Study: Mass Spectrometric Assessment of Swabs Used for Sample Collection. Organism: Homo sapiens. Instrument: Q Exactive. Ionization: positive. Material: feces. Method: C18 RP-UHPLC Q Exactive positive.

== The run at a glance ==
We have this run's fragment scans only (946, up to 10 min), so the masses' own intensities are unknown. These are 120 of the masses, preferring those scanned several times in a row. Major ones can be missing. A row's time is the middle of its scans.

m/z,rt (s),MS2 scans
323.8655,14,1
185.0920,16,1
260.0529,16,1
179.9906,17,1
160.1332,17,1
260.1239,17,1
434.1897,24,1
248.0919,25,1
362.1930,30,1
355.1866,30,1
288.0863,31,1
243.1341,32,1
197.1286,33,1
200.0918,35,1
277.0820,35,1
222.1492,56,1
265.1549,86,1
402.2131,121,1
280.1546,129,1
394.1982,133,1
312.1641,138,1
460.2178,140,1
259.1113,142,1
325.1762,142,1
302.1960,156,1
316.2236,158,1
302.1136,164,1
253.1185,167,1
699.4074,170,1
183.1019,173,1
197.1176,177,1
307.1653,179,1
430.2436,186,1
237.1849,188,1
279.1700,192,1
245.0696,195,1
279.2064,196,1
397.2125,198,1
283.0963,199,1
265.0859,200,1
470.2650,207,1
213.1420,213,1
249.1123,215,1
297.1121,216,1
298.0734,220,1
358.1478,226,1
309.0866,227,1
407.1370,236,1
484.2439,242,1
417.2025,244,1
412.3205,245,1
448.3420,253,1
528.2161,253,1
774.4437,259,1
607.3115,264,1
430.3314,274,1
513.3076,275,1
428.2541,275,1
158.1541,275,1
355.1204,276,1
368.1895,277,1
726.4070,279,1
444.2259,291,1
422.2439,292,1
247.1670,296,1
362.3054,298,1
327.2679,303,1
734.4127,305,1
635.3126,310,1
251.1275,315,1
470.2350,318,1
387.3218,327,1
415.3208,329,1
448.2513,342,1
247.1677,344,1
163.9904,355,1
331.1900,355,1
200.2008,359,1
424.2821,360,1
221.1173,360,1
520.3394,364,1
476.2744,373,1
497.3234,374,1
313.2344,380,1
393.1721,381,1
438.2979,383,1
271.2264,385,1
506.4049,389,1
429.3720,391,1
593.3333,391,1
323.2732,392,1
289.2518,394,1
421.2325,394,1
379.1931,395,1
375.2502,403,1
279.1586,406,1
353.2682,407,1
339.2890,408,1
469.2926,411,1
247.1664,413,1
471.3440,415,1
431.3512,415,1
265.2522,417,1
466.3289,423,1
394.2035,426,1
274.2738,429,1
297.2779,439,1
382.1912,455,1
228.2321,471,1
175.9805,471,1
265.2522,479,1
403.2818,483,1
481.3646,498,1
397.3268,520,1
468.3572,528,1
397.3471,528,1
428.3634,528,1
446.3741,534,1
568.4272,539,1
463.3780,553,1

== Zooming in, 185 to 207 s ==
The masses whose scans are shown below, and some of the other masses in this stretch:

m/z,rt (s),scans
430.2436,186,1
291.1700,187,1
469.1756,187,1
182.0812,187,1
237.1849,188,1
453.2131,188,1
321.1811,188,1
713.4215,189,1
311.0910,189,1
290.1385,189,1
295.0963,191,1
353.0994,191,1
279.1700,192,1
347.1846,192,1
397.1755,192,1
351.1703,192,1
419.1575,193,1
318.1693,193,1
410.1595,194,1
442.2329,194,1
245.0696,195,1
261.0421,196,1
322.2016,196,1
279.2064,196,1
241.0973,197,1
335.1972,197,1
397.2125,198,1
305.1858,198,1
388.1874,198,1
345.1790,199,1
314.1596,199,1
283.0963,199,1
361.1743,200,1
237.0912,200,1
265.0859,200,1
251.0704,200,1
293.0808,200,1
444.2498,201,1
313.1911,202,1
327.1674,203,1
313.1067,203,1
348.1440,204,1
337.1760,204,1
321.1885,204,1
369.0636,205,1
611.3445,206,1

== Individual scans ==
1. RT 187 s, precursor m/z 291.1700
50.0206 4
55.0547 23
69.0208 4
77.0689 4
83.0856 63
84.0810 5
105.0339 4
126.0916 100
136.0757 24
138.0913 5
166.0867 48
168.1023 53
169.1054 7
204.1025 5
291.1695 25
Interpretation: Best ion formula, uncertain: C16H23N2O3+. (p = 0.68)

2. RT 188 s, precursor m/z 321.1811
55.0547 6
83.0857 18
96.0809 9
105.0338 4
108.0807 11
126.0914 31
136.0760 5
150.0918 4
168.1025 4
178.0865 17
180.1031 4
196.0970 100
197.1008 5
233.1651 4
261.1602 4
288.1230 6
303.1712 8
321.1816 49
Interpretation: Best ion formula, uncertain: C17H25N2O4+. (p = 0.81)

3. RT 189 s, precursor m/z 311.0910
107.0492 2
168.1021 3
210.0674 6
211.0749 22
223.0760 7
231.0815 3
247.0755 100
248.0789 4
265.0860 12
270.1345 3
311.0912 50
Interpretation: Ion C18H15O5+, likely [M+H]+ of C18H14O5; structure open. (p = 0.94)

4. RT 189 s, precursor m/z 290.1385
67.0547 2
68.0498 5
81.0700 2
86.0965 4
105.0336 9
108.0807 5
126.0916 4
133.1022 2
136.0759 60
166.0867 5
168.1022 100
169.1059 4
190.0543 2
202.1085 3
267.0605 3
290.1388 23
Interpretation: C16H19NO4, seen as [M+H]+. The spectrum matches Norcocaine, COC(=O)C1C2CCC(CC1OC(=O)c1ccccc1)N2 (MSI level 2). Compound class: Benzene and substituted derivatives.

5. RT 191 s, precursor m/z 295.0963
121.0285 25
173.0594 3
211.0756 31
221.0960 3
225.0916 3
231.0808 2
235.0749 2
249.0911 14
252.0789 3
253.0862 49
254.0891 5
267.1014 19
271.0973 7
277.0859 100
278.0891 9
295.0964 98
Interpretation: Ion formula C18H15O4+; adduct and structure open. (p = 1.00)

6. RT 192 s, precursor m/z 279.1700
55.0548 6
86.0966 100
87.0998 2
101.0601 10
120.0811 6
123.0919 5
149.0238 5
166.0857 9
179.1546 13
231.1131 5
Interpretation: Ion C15H23N2O3+, likely [M+H]+ of C15H22N2O3; structure open. (p = 0.97). Likely class: Carboxylic acids and derivatives.
Possible structures for C15H22N2O3 [M+H]+ (probability): 18% H-Leu-Phe-OH, CC(C)CC(N)C(=O)NC(Cc1ccccc1)C(=O)O; 13% H-Ile-Phe, CCC(C)C(N)C(=O)NC(Cc1ccccc1)C(=O)O; 69% something else

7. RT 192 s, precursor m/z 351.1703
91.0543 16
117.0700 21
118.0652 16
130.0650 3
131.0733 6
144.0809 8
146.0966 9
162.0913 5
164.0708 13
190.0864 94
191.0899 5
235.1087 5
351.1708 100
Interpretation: Ion formula C21H23N2O3+; adduct and structure open. (p = 1.00) Likely class: Carboxylic acids and derivatives.

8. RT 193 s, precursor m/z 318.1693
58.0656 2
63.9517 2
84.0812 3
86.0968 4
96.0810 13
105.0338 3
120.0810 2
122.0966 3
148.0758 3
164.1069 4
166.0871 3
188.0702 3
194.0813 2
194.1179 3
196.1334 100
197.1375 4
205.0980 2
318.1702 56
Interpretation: Ion formula C18H24NO4+; adduct and structure open. (p = 1.00) Likely class: Benzene and substituted derivatives.

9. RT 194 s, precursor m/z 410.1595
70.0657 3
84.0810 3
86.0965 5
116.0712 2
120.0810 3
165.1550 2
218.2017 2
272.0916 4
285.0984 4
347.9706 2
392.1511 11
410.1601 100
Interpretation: Best ion formula, uncertain: C23H24NO6+. (p = 0.69)

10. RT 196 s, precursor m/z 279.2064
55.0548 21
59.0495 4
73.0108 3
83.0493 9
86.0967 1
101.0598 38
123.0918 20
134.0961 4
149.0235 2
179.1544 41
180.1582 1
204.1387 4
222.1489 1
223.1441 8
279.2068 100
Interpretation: Best ion formula, uncertain: C16H27N2O2+. (p = 0.87)

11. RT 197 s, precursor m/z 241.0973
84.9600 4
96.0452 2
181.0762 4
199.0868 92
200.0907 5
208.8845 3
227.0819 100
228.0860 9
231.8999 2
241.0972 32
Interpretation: Ion C14H13N2O2+, likely [M+H]+ of C14H12N2O2; structure open. (p = 0.99).
Possible structures for C14H12N2O2 [M+H]+ (probability): 16% COC(=O)c1cc2c([nH]c3ccccc32)c(C)n1; 84% something else

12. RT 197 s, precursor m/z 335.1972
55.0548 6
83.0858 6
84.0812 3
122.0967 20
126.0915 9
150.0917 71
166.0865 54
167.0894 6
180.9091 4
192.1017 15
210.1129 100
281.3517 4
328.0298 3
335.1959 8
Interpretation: Best ion formula, uncertain: C18H27N2O4+. (p = 0.50)

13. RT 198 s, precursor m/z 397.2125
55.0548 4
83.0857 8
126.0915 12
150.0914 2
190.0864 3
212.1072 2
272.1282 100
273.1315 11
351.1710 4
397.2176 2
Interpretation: Best ion formula, uncertain: C23H29N2O4+. (p = 0.67)

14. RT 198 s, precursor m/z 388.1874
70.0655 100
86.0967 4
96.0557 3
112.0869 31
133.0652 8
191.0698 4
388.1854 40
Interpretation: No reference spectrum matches. Ranked ion formulas (unconfirmed): C20H26N3O5+ 0.31. Small ions: 70.0655 C4H8N+.

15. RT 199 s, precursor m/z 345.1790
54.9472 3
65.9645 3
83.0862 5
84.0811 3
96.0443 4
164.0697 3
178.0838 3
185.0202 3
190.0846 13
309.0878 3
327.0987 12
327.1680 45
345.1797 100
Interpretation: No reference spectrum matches. Ranked ion formulas (unconfirmed): C17H26N2NaO4+ 0.11. Losses from the precursor: H2O to 327.1680. Small ions: 84.0811 C5H10N+, 83.0862 C6H11+.

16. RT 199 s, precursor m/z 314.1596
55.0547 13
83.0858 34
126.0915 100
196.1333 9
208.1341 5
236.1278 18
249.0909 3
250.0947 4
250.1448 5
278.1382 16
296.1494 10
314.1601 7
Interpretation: Ion formula C15H24NO6+; adduct and structure open. (p = 0.97) Likely class: Carboxylic acids and derivatives.

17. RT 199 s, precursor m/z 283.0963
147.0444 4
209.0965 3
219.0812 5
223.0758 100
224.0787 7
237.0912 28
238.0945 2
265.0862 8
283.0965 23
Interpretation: Ion formula C17H15O4+; adduct and structure open. (p = 1.00)

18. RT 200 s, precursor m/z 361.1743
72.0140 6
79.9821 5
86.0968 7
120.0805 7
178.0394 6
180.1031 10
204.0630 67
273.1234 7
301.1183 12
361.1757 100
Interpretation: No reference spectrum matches. No confident formula. Small ions: 120.0805 C8H10N+, 86.0968 C5H12N+.

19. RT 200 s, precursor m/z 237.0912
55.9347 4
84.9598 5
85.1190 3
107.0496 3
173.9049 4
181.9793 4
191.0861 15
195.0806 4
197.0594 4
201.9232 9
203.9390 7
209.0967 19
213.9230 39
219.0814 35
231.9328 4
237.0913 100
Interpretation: Best ion formula, uncertain: C16H13O2+. (p = 0.51)

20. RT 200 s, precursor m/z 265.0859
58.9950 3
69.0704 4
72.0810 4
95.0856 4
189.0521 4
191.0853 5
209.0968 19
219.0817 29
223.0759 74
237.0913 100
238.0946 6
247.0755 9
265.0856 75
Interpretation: Ion formula C17H13O3+; adduct and structure open. (p = 1.00) Likely class: Naphthalenes.

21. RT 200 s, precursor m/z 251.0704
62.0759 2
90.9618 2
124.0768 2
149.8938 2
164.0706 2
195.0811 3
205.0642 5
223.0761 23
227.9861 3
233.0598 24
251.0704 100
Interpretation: Ion formula C16H11O3+; adduct and structure open. (p = 1.00)

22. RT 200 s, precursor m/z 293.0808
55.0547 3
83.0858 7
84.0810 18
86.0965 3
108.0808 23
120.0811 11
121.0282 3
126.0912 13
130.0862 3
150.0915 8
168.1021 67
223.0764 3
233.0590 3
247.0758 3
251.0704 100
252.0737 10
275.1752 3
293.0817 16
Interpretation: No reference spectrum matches. Ranked ion formulas (unconfirmed): C10H17N2O6S+ 0.52; C12H19Cl2N2O2+ 0.09. Top candidate: [M+H]+ of C10H16N2O6S. Losses from the precursor: C2H2O to 251.0704. Small ions: 120.0811 C8H10N+, 108.0808 C7H10N+, 84.0810 C5H10N+, 83.0858 C6H11+.

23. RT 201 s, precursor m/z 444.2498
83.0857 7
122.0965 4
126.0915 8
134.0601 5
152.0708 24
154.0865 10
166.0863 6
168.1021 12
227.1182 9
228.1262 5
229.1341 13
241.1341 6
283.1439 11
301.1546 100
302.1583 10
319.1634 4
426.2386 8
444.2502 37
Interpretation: Ion C24H34N3O5+, likely [M+H]+ of C24H33N3O5; structure open. (p = 0.90) Likely class: Tetrapyrroles and derivatives.

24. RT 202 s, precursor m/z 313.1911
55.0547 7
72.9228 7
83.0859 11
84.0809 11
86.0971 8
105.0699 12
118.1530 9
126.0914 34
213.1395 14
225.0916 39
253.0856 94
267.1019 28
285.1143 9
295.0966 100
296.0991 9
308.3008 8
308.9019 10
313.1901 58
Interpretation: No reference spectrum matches. No confident formula. Small ions: 105.0699 C8H9+, 86.0971 C5H12N+, 84.0809 C5H10N+, 83.0859 C6H11+, 55.0547 C4H7+.

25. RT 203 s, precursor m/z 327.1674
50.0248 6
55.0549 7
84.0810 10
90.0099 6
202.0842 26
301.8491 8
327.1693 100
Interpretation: Ion formula C17H24N2NaO3+; adduct and structure open. This ion alone may not settle the call. (p = 0.96)

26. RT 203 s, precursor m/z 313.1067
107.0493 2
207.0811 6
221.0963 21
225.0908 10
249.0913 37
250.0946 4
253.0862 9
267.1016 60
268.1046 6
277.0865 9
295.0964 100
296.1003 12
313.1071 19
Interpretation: Ion C18H17O5+, likely [M+H]+ of C18H16O5; structure open. (p = 0.89)

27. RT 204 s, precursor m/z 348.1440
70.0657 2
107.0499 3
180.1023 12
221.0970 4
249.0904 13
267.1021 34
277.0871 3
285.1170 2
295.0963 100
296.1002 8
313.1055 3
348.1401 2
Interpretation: Ion C18H22NO6+, likely [M+NH4]+ of C18H18O6; structure open. (p = 0.97)

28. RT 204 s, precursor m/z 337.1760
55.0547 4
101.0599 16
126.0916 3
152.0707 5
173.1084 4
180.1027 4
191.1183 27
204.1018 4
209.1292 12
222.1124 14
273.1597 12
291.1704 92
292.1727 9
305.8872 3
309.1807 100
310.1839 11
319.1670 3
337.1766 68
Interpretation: Best formula C17H24N2O5 as [M+H]+; not identified further.

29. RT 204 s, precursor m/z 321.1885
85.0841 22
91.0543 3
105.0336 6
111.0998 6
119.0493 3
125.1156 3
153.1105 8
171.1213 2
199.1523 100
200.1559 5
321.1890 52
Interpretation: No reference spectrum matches. Ranked ion formulas (unconfirmed): C19H29O2S+ 0.42.

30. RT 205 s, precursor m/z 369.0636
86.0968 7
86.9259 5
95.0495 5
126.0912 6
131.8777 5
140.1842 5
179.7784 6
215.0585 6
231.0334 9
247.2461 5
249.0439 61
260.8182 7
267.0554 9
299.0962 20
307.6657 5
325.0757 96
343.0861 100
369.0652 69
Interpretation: Reads as metal adduct ion. (p = 0.73)

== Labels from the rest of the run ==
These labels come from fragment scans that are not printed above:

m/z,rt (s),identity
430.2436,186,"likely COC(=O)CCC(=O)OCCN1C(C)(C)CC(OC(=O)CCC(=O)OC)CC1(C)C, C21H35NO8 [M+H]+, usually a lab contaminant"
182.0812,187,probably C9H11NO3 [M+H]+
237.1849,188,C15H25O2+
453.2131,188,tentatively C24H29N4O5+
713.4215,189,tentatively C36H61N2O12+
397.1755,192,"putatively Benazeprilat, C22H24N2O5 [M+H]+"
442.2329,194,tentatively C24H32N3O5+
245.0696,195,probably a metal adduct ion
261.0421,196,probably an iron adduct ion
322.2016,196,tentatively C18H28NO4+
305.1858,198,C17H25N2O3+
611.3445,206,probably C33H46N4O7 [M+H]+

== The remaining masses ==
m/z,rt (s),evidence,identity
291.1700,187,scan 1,tentatively C16H23N2O3+
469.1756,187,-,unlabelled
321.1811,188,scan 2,tentatively C17H25N2O4+
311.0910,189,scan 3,probably C18H14O5 [M+H]+
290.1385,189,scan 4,"putatively Norcocaine, C16H19NO4 [M+H]+"
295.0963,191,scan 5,C18H15O4+
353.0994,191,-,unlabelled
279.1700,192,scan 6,probably C15H22N2O3 [M+H]+
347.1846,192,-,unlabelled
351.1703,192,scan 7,C21H23N2O3+
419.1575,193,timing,probably [M+Na]+ of the molecule that gives 397.1755 (putatively Benazeprilat)
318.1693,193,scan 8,C18H24NO4+
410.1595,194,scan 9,tentatively C23H24NO6+
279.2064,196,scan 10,tentatively C16H27N2O2+
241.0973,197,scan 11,probably C14H12N2O2 [M+H]+
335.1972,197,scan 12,tentatively C18H27N2O4+
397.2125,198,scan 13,tentatively C23H29N2O4+
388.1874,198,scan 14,unlabelled
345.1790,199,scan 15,unlabelled
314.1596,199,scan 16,C15H24NO6+
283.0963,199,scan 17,C17H15O4+
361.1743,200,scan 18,unlabelled
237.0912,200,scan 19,tentatively C16H13O2+
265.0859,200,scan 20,C17H13O3+
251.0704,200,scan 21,C16H11O3+
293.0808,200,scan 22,unlabelled
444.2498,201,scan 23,probably C24H33N3O5 [M+H]+
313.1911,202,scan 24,unlabelled
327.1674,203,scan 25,probably C17H24N2NaO3+
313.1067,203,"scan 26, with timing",probably [M+H-H2O]+ of the molecule that gives 348.1440 (C18H18O6)
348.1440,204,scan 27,probably C18H18O6 [M+NH4]+
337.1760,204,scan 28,probably C17H24N2O5 [M+H]+
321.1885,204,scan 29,unlabelled
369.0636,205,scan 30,probably a metal adduct ion

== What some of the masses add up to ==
- At 192 s, 2 masses probably come from one molecule, putatively Benazeprilat (C22H24N2O5): 397.1755 [M+H]+ and 419.1575 [M+Na]+.
- At 204 s, 2 masses probably come from one molecule, C18H18O6: 348.1440 [M+NH4]+ and 313.1067 [M+H-H2O]+.